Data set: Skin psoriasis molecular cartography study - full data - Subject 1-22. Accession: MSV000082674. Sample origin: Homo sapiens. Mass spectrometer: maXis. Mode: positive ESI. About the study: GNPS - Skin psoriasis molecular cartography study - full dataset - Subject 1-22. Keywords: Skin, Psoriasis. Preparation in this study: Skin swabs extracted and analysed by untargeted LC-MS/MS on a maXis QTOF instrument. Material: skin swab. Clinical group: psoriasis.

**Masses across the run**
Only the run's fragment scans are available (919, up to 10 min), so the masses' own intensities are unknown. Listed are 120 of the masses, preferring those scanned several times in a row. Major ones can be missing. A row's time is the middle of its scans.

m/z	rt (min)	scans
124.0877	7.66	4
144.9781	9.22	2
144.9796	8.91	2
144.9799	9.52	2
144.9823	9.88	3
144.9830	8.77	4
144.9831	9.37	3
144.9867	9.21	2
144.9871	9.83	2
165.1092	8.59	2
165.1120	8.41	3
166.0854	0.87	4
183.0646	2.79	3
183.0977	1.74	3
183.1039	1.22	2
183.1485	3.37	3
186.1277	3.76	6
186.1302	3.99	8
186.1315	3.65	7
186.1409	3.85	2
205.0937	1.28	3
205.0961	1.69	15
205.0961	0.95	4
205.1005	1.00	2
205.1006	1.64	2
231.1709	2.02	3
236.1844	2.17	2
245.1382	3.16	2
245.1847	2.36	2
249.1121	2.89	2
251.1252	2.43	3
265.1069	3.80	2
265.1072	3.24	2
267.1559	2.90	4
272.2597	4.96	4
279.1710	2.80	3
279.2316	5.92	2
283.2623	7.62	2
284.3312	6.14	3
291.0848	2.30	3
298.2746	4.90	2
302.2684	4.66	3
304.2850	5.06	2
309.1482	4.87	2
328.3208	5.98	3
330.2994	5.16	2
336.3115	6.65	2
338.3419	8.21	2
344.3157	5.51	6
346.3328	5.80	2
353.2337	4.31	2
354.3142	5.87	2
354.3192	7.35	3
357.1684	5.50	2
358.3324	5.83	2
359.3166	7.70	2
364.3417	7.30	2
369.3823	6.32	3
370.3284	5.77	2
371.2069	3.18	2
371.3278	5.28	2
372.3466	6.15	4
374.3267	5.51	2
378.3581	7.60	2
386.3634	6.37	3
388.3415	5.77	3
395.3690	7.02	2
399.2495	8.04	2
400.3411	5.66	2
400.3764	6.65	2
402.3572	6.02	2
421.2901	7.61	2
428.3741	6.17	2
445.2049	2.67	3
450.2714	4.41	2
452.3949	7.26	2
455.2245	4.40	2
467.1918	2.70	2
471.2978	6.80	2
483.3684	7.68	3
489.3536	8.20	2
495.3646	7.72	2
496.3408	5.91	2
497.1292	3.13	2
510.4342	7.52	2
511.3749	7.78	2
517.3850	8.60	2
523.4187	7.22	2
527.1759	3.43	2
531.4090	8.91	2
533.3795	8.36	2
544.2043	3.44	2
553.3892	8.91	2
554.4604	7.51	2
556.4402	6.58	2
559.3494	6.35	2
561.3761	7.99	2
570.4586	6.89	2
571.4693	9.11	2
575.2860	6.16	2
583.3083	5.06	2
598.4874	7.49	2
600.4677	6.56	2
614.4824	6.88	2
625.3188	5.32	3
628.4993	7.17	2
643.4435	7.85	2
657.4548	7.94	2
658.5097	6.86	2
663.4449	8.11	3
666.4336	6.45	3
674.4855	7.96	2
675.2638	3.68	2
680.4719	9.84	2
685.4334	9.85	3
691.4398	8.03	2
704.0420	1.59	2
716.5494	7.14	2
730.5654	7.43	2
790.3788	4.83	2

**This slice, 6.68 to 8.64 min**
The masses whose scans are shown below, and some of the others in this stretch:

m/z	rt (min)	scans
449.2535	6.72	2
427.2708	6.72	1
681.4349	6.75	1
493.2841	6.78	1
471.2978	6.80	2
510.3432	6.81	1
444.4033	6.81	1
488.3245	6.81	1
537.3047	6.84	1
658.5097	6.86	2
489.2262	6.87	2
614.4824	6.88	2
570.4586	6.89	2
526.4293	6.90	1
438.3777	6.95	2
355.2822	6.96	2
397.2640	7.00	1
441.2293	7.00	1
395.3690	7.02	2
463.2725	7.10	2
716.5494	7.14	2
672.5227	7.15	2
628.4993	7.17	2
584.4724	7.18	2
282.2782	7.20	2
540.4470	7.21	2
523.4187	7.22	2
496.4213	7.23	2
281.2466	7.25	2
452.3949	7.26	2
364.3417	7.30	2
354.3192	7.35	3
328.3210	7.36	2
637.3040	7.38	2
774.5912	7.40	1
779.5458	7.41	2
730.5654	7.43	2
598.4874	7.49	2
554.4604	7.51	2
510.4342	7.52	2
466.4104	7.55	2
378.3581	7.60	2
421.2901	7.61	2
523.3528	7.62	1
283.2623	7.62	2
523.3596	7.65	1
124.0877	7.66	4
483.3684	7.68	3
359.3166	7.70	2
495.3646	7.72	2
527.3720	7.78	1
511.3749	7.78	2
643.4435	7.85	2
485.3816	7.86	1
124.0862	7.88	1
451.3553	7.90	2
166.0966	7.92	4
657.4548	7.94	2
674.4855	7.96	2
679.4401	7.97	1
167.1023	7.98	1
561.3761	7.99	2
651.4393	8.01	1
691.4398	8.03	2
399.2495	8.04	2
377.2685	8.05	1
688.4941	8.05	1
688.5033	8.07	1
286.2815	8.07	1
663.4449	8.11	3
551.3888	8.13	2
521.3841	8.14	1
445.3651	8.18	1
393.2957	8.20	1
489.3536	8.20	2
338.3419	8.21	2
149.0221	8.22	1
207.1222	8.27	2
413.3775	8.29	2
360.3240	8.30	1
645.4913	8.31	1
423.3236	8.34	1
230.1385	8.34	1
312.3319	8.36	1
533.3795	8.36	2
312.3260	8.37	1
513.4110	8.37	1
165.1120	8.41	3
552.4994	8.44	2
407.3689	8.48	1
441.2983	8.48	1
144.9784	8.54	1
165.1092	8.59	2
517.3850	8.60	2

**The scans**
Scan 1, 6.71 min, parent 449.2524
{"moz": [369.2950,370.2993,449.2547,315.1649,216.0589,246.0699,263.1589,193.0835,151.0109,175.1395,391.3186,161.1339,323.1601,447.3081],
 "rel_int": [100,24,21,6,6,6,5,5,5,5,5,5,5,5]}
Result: Tentatively 2-[2-(2-tetradecoxyethoxy)ethoxy]ethyl hydrogen sulfate, CCCCCCCCCCCCCCOCCOCCOCCOS(=O)(=O)O or a related isomer (C20H42O7S, [M+Na]+). A better scan would help confirm this. Confidence 0.67.
Peak formulas, by exact mass:
- 449.2547 C20H42NaO7S+ (precursor)
- 369.2950 C20H42NaO4+ (loss of SO3)

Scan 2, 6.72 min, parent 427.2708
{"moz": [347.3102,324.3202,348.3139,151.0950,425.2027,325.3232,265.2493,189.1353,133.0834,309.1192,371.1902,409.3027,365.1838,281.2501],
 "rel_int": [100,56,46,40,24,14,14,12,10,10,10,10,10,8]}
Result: Appears at about the same time as scan 1, and the two masses fit one molecule, C20H42O7S, as [M+Na]+ there and [M+H]+ here. So this ion is probably C20H43O7S+.

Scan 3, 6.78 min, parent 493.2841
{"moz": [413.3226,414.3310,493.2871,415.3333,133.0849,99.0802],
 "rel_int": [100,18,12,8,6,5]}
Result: [M+Na]+ of C22H46O8S; probably CCCCCCCCCCCCCCOCCOCCOCCOCCOS(=O)(=O)O or a near isomer. Confidence 0.72. Class: Organic sulfuric acids and derivatives.
Peak formulas, by exact mass:
- 413.3226 C22H46NaO5+ (loss of SO3)
- 133.0849 C6H13O3+
- 99.0802 C6H11O+

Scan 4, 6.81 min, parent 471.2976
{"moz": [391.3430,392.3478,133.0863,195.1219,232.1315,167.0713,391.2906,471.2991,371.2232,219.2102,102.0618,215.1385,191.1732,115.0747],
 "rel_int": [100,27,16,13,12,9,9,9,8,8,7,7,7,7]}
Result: Tentatively CCCCCCCCCCCCCCOCCOCCOCCOCCOS(=O)(=O)O or a related isomer (C22H46O8S, [M+H]+). Confidence 0.65. Class: Organic sulfuric acids and derivatives. A better scan would help confirm this.
Peak formulas, by exact mass:
- 471.2991 C22H47O8S+ (precursor)
- 391.3430 C22H47O5+ (loss of SO3)
- 371.2232 C20H35O4S+
- 219.2102 C16H27+
- 195.1219 C8H19O5+
- 167.0713 C9H11O3+
- 133.0863 C6H13O3+
- 115.0747 C6H11O2+

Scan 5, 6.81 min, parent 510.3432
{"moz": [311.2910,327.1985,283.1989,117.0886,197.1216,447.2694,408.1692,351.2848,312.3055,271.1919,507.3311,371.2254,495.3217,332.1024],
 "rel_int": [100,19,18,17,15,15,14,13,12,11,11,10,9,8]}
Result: Tentative composition C26H49NNaO7+. Another ion of the same compound would help confirm this.

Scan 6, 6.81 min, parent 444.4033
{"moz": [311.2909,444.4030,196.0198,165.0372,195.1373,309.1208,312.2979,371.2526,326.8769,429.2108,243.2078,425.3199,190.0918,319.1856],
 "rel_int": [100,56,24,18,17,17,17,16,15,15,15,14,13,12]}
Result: Tentative composition C26H54NO4+. A better scan would help confirm this. Much of the strong signal is not assigned to this ion.

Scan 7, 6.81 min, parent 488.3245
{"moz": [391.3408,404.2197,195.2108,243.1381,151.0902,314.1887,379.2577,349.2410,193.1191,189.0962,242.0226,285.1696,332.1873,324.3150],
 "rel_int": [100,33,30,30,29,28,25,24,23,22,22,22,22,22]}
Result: Appears at about the same time as scan 4, and the two masses fit one molecule, C22H46O8S, as [M+H]+ there and [M+NH4]+ here. The ion is then C22H50NO8S+.

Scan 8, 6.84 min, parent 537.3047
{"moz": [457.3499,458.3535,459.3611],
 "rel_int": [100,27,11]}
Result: Tentatively CCCCCCCCCCCCCCOCCOCCOCCOCCOCCOS(=O)(=O)O or a related isomer (C24H50O9S, [M+Na]+). Confidence 0.69. Class: Organic sulfuric acids and derivatives.
Peak formulas, by exact mass:
- 457.3499 C24H50NaO6+ (loss of SO3)

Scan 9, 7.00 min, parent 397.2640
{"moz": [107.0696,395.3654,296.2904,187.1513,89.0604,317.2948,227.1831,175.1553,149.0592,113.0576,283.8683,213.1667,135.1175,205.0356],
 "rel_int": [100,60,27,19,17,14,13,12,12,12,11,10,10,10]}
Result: Tentatively 2-(2-pentadecoxyethoxy)ethyl hydrogen sulfate, CCCCCCCCCCCCCCCOCCOCCOS(=O)(=O)O or a related isomer (C19H40O6S, [M+H]+). A better scan would help confirm this. Confidence 0.53.
Peak formulas, by exact mass:
- 213.1667 C13H25S+
- 187.1513 C11H23S+
- 149.0592 C9H9O2+
- 135.1175 C10H15+
- 107.0696 C4H11O3+
- 89.0604 C4H9O2+

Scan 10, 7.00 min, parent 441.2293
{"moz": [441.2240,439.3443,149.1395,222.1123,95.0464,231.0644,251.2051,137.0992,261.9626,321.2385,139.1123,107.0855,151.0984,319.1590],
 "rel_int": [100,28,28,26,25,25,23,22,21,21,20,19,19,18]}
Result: Appears at about the same time as scan 9, and the two masses fit one molecule, C19H40O6S, as [M+H]+ there and [M+2Na-H]+ here. Going by this scan only: Low-mass fragments fit 149.1395 C5H17N4O+, 139.1123 C9H15O+, 107.0855 C8H11+. Formula: undetermined. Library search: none.

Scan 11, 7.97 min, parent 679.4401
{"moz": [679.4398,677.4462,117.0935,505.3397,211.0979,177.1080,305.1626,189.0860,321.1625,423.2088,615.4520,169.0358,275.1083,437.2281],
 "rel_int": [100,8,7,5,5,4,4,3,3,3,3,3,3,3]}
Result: Composition C36H64NaO10+; not identified further. A better scan would help confirm this.

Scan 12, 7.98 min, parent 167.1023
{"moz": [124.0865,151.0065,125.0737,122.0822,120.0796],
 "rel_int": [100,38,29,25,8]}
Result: Tentative composition C6H17NO2P+. The selected precursor is its M+1 isotope peak.

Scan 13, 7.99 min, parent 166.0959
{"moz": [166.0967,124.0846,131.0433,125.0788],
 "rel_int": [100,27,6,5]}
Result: Tentative composition C8H12N3O+. A better scan would help confirm this.

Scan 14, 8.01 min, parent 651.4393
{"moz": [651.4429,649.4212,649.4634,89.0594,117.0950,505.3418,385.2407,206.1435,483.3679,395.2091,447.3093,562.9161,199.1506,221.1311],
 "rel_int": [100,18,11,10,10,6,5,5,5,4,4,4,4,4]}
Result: Tentative composition C35H64NaO9+. Another ion of the same compound would help confirm this.

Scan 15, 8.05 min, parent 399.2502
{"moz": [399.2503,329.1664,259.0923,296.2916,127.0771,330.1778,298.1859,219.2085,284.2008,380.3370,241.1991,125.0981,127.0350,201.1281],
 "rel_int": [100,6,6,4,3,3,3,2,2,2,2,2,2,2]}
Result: Tentative composition C23H36NaO4+.

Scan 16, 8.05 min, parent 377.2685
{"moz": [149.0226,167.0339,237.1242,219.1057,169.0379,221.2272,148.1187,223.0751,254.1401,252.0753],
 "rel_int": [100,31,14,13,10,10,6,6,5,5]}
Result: Composition C23H37O4+; not identified further. A better scan would help confirm this. Confidence 0.94.
Structure candidates for C23H36O4 [M+H]+, most likely first:
- 0.06 2-O-decyl 1-O-pentyl benzene-1,2-dicarboxylate, CCCCCCCCCCOC(=O)c1ccccc1C(=O)OCCCCC
- 0.06 2-pentadecan-2-yloxycarbonylbenzoic acid, CCCCCCCCCCCCCC(C)OC(=O)c1ccccc1C(=O)O
- 0.05 2-(2-methyltetradecan-4-yloxycarbonyl)benzoic acid, CCCCCCCCCCC(CC(C)C)OC(=O)c1ccccc1C(=O)O
- 0.03 1-O-hexyl 2-O-nonyl benzene-1,2-dicarboxylate, CCCCCCCCCOC(=O)c1ccccc1C(=O)OCCCCCC
- 0.03 2-(2-methyltetradecan-5-yloxycarbonyl)benzoic acid, CCCCCCCCCC(CCC(C)C)OC(=O)c1ccccc1C(=O)O
- 0.77 not listed
Peak formulas, by exact mass:
- 221.2272 C16H29+ (loss of C7H8O4)
- 167.0339 C8H7O4+
- 149.0226 C8H5O3+

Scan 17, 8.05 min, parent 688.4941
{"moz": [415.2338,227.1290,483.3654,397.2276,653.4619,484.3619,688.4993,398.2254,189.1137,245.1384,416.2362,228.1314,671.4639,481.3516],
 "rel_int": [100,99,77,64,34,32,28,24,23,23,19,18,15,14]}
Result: Tentative composition C37H70NO10+. A better scan would help confirm this. Confidence 0.68.
Peak formulas, by exact mass:
- 688.4993 C37H70NO10+ (precursor)
- 653.4619 C37H65O9+ (loss of H2O + NH3)
- 484.3619 C27H50NO6+
- 483.3654 C28H51O6+
- 481.3516 C28H49O6+
- 415.2338 C21H35O8+
- 245.1384 C12H21O5+
- 227.1290 C12H19O4+
- 189.1137 C12H15NO+•

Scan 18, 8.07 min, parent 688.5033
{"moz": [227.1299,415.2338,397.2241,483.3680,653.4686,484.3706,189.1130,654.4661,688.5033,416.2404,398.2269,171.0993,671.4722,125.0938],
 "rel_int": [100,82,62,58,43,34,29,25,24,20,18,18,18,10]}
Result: Tentative composition C37H70NO10+. A better scan would help confirm this. Confidence 0.83.
Peak formulas, by exact mass:
- 688.5033 C37H70NO10+ (precursor)
- 671.4722 C37H67O10+ (loss of NH3)
- 654.4661 C37H66O9+•
- 483.3680 C28H51O6+
- 416.2404 C21H36O8+•
- 415.2338 C21H35O8+
- 227.1299 C15H17NO+•
- 189.1130 C9H17O4+

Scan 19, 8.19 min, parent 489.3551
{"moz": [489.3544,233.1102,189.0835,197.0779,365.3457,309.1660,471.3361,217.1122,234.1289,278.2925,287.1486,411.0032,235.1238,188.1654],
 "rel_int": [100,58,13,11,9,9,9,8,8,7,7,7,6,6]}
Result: Tentative composition C30H49O5+. A better scan would help confirm this.

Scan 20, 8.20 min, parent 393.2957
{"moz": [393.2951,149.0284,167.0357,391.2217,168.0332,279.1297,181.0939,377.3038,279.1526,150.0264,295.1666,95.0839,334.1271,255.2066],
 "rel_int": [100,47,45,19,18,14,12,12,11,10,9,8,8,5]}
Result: Tentative composition C22H42NaO4+. A better scan would help confirm this. Much of the strong signal is not assigned to this ion.

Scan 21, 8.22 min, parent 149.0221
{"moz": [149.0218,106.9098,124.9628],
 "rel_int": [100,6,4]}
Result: Tentative composition C8H5O3+. A better scan would help confirm this.

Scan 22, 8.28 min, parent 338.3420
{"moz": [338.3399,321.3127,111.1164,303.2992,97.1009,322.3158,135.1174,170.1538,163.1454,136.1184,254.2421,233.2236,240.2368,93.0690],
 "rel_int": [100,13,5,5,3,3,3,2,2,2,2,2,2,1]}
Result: Likely the lipid FA 22:1 amide (C22H43NO, [M+H]+). Confidence 0.74.
Peak formulas, by exact mass:
- 338.3399 C22H44NO+ (precursor)
- 321.3127 C22H41O+ (loss of NH3)
- 170.1538 C10H20NO+ (loss of C12H24)
- 135.1174 C10H15+
- 111.1164 C8H15+
- 97.1009 C7H13+
- 93.0690 C7H9+

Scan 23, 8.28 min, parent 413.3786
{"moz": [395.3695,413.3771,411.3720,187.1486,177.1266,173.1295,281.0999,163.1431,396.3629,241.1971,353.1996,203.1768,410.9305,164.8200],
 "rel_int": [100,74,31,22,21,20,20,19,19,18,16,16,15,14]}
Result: Composition C29H49O+; not identified further.

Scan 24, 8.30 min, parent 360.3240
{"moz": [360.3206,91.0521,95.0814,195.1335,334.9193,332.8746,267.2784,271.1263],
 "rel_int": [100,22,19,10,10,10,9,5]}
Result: Composition C22H43NNaO+; not identified further. Another ion of the same compound would help confirm this.

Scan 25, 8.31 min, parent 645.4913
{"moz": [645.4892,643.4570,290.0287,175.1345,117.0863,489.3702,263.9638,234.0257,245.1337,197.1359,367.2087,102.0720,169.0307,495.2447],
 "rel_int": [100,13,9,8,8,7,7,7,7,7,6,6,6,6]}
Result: Tentative composition C34H70NaO9+. Another ion of the same compound would help confirm this.

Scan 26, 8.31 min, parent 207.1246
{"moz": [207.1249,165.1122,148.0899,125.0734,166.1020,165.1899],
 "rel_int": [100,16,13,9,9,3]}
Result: Tentative composition C10H15N4O+. A better scan would help confirm this.

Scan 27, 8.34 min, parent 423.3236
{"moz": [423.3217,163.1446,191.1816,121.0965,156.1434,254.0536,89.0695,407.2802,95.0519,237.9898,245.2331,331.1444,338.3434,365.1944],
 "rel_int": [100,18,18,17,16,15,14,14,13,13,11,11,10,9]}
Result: Tentative composition C27H44NaO2+. Another ion of the same compound would help confirm this. Much of the strong signal is not assigned to this ion.

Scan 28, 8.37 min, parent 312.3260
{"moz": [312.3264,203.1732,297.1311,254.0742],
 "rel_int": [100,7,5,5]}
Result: Tentative composition C20H42NO+.

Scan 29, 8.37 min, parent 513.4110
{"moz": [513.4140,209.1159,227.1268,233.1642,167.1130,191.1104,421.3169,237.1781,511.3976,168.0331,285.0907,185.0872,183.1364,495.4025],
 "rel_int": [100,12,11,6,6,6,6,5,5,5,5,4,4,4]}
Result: Tentative composition C28H58NaO6+. Another ion of the same compound would help confirm this.

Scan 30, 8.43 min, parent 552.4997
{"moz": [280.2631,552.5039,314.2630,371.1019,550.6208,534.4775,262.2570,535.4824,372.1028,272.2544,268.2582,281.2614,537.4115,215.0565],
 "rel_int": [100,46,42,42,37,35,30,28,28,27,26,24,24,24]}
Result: Tentative composition C34H66NO4+. Much of the strong signal is not assigned to this ion.

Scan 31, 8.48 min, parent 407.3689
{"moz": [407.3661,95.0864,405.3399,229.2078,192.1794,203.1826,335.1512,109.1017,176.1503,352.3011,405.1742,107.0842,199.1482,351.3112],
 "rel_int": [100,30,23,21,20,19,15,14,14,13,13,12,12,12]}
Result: Tentative composition C30H47+. A better scan would help confirm this.

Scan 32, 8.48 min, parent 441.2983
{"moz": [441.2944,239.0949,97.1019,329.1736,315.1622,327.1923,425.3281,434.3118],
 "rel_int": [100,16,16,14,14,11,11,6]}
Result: Tentative composition C26H42NaO4+. A better scan would help confirm this.

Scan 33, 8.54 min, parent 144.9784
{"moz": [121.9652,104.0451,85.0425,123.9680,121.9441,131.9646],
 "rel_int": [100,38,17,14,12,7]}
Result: Reads as inorganic or metal-containing ion. A better scan would help confirm this. Confidence 0.63.

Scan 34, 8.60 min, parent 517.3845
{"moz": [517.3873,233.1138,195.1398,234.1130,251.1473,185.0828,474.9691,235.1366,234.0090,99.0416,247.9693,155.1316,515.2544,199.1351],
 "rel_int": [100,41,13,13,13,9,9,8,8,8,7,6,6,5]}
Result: Composition C30H54NaO5+; not identified further. A better scan would help confirm this.

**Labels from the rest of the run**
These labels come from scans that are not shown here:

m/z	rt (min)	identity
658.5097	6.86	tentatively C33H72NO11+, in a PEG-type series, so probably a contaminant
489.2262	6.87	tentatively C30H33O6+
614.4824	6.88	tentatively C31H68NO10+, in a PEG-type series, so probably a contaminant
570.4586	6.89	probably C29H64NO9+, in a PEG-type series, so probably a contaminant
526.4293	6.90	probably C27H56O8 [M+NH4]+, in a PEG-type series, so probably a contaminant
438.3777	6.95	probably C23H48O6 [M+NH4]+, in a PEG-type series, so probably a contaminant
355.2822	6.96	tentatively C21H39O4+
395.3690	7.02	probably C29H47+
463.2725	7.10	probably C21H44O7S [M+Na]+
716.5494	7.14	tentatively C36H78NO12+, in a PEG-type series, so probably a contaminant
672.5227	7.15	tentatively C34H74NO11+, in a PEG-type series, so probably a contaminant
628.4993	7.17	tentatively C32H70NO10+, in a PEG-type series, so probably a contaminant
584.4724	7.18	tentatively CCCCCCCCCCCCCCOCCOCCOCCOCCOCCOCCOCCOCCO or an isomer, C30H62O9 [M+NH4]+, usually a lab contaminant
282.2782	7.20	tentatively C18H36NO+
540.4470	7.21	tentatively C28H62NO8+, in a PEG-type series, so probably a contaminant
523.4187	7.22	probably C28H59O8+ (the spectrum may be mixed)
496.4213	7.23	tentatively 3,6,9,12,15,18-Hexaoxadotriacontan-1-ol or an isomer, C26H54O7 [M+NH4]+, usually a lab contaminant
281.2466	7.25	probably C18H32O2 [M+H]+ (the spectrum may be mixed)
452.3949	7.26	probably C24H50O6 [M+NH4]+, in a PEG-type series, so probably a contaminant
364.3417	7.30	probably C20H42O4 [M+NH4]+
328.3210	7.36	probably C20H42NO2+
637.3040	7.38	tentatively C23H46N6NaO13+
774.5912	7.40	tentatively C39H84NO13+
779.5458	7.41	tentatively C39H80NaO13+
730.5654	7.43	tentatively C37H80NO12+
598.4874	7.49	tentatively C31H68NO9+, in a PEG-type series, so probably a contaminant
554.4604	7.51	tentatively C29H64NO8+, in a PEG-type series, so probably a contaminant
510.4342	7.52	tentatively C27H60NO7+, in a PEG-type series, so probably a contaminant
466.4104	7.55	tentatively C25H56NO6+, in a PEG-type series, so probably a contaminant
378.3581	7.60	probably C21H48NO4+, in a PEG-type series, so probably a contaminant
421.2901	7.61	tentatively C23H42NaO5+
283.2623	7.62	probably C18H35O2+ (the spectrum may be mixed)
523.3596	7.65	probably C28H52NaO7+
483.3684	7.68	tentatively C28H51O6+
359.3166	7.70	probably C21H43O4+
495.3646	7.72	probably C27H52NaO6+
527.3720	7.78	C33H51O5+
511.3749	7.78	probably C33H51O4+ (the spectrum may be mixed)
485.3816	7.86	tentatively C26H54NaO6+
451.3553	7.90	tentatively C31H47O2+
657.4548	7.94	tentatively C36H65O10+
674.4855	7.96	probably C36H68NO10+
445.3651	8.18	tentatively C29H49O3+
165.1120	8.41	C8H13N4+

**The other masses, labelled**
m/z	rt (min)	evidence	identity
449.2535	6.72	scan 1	tentatively 2-[2-(2-tetradecoxyethoxy)ethoxy]ethyl hydrogen sulfate or an isomer, C20H42O7S [M+Na]+, usually a lab contaminant
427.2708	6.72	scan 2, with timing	probably [M+H]+ of the molecule that gives 449.2535 (C20H42O7S), usually a lab contaminant
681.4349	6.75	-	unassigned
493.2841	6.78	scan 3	likely CCCCCCCCCCCCCCOCCOCCOCCOCCOS(=O)(=O)O or an isomer, C22H46O8S [M+Na]+, usually a lab contaminant
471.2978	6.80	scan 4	tentatively CCCCCCCCCCCCCCOCCOCCOCCOCCOS(=O)(=O)O or an isomer, C22H46O8S [M+H]+, usually a lab contaminant
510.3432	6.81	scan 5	tentatively C26H49NNaO7+
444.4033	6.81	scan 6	tentatively C26H54NO4+ (the spectrum may be mixed)
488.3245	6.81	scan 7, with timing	probably [M+NH4]+ of the molecule that gives 471.2978 (tentatively CCCCCCCCCCCCCCOCCOCCOCCOCCOS(=O)(=O)O or an isomer), usually a lab contaminant
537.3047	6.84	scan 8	tentatively CCCCCCCCCCCCCCOCCOCCOCCOCCOCCOS(=O)(=O)O or an isomer, C24H50O9S [M+Na]+, usually a lab contaminant
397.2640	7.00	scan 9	tentatively 2-(2-pentadecoxyethoxy)ethyl hydrogen sulfate or an isomer, C19H40O6S [M+H]+, usually a lab contaminant
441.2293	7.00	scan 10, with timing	probably [M+2Na-H]+ of the molecule that gives 397.2640 (C19H40O6S), usually a lab contaminant
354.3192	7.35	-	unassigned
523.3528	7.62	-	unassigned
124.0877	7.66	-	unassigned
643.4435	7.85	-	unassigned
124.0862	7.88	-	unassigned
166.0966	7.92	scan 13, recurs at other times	tentatively C8H12N3O+ (perhaps background, or a peak's tail)
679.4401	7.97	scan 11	probably C36H64NaO10+
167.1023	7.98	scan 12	perhaps an isotope peak of C6H17NO2P+
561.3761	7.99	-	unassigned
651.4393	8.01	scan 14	tentatively C35H64NaO9+
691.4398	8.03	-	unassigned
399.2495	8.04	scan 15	tentatively C23H36NaO4+
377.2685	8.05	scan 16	probably C23H37O4+
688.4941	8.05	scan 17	tentatively C37H70NO10+
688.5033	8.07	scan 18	tentatively C37H70NO10+
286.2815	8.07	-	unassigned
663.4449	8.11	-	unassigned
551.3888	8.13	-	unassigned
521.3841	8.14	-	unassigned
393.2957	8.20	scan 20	tentatively C22H42NaO4+ (the spectrum may be mixed)
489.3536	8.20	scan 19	tentatively C30H49O5+
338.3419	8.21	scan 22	likely FA 22:1 amide, C22H43NO [M+H]+, usually a lab contaminant
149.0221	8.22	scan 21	tentatively C8H5O3+
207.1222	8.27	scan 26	tentatively C10H15N4O+
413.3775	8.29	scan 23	probably C29H49O+
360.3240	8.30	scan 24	probably C22H43NNaO+
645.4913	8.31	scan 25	tentatively C34H70NaO9+
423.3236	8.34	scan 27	tentatively C27H44NaO2+ (the spectrum may be mixed)
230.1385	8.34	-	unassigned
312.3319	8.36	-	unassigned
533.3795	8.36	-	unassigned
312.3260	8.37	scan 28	tentatively C20H42NO+
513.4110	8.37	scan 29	tentatively C28H58NaO6+
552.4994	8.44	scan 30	tentatively C34H66NO4+ (the spectrum may be mixed)
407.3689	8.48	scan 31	tentatively C30H47+
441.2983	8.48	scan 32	tentatively C26H42NaO4+
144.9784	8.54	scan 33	probably an inorganic or metal-containing ion
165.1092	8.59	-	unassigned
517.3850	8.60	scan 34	probably C30H54NaO5+

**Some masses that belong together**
- At 6.72 min, 2 masses probably come from one molecule, tentatively 2-[2-(2-tetradecoxyethoxy)ethoxy]ethyl hydrogen sulfate or an isomer (C20H42O7S), usually a lab contaminant: 449.2535 [M+Na]+ and 427.2708 [M+H]+.
- At 6.80 min, 2 masses probably come from one molecule, tentatively CCCCCCCCCCCCCCOCCOCCOCCOCCOS(=O)(=O)O or an isomer (C22H46O8S), usually a lab contaminant: 471.2978 [M+H]+ and 488.3245 [M+NH4]+.
- At 7.00 min, 2 masses probably come from one molecule, tentatively 2-(2-pentadecoxyethoxy)ethyl hydrogen sulfate or an isomer (C19H40O6S), usually a lab contaminant: 397.2640 [M+H]+ and 441.2293 [M+2Na-H]+.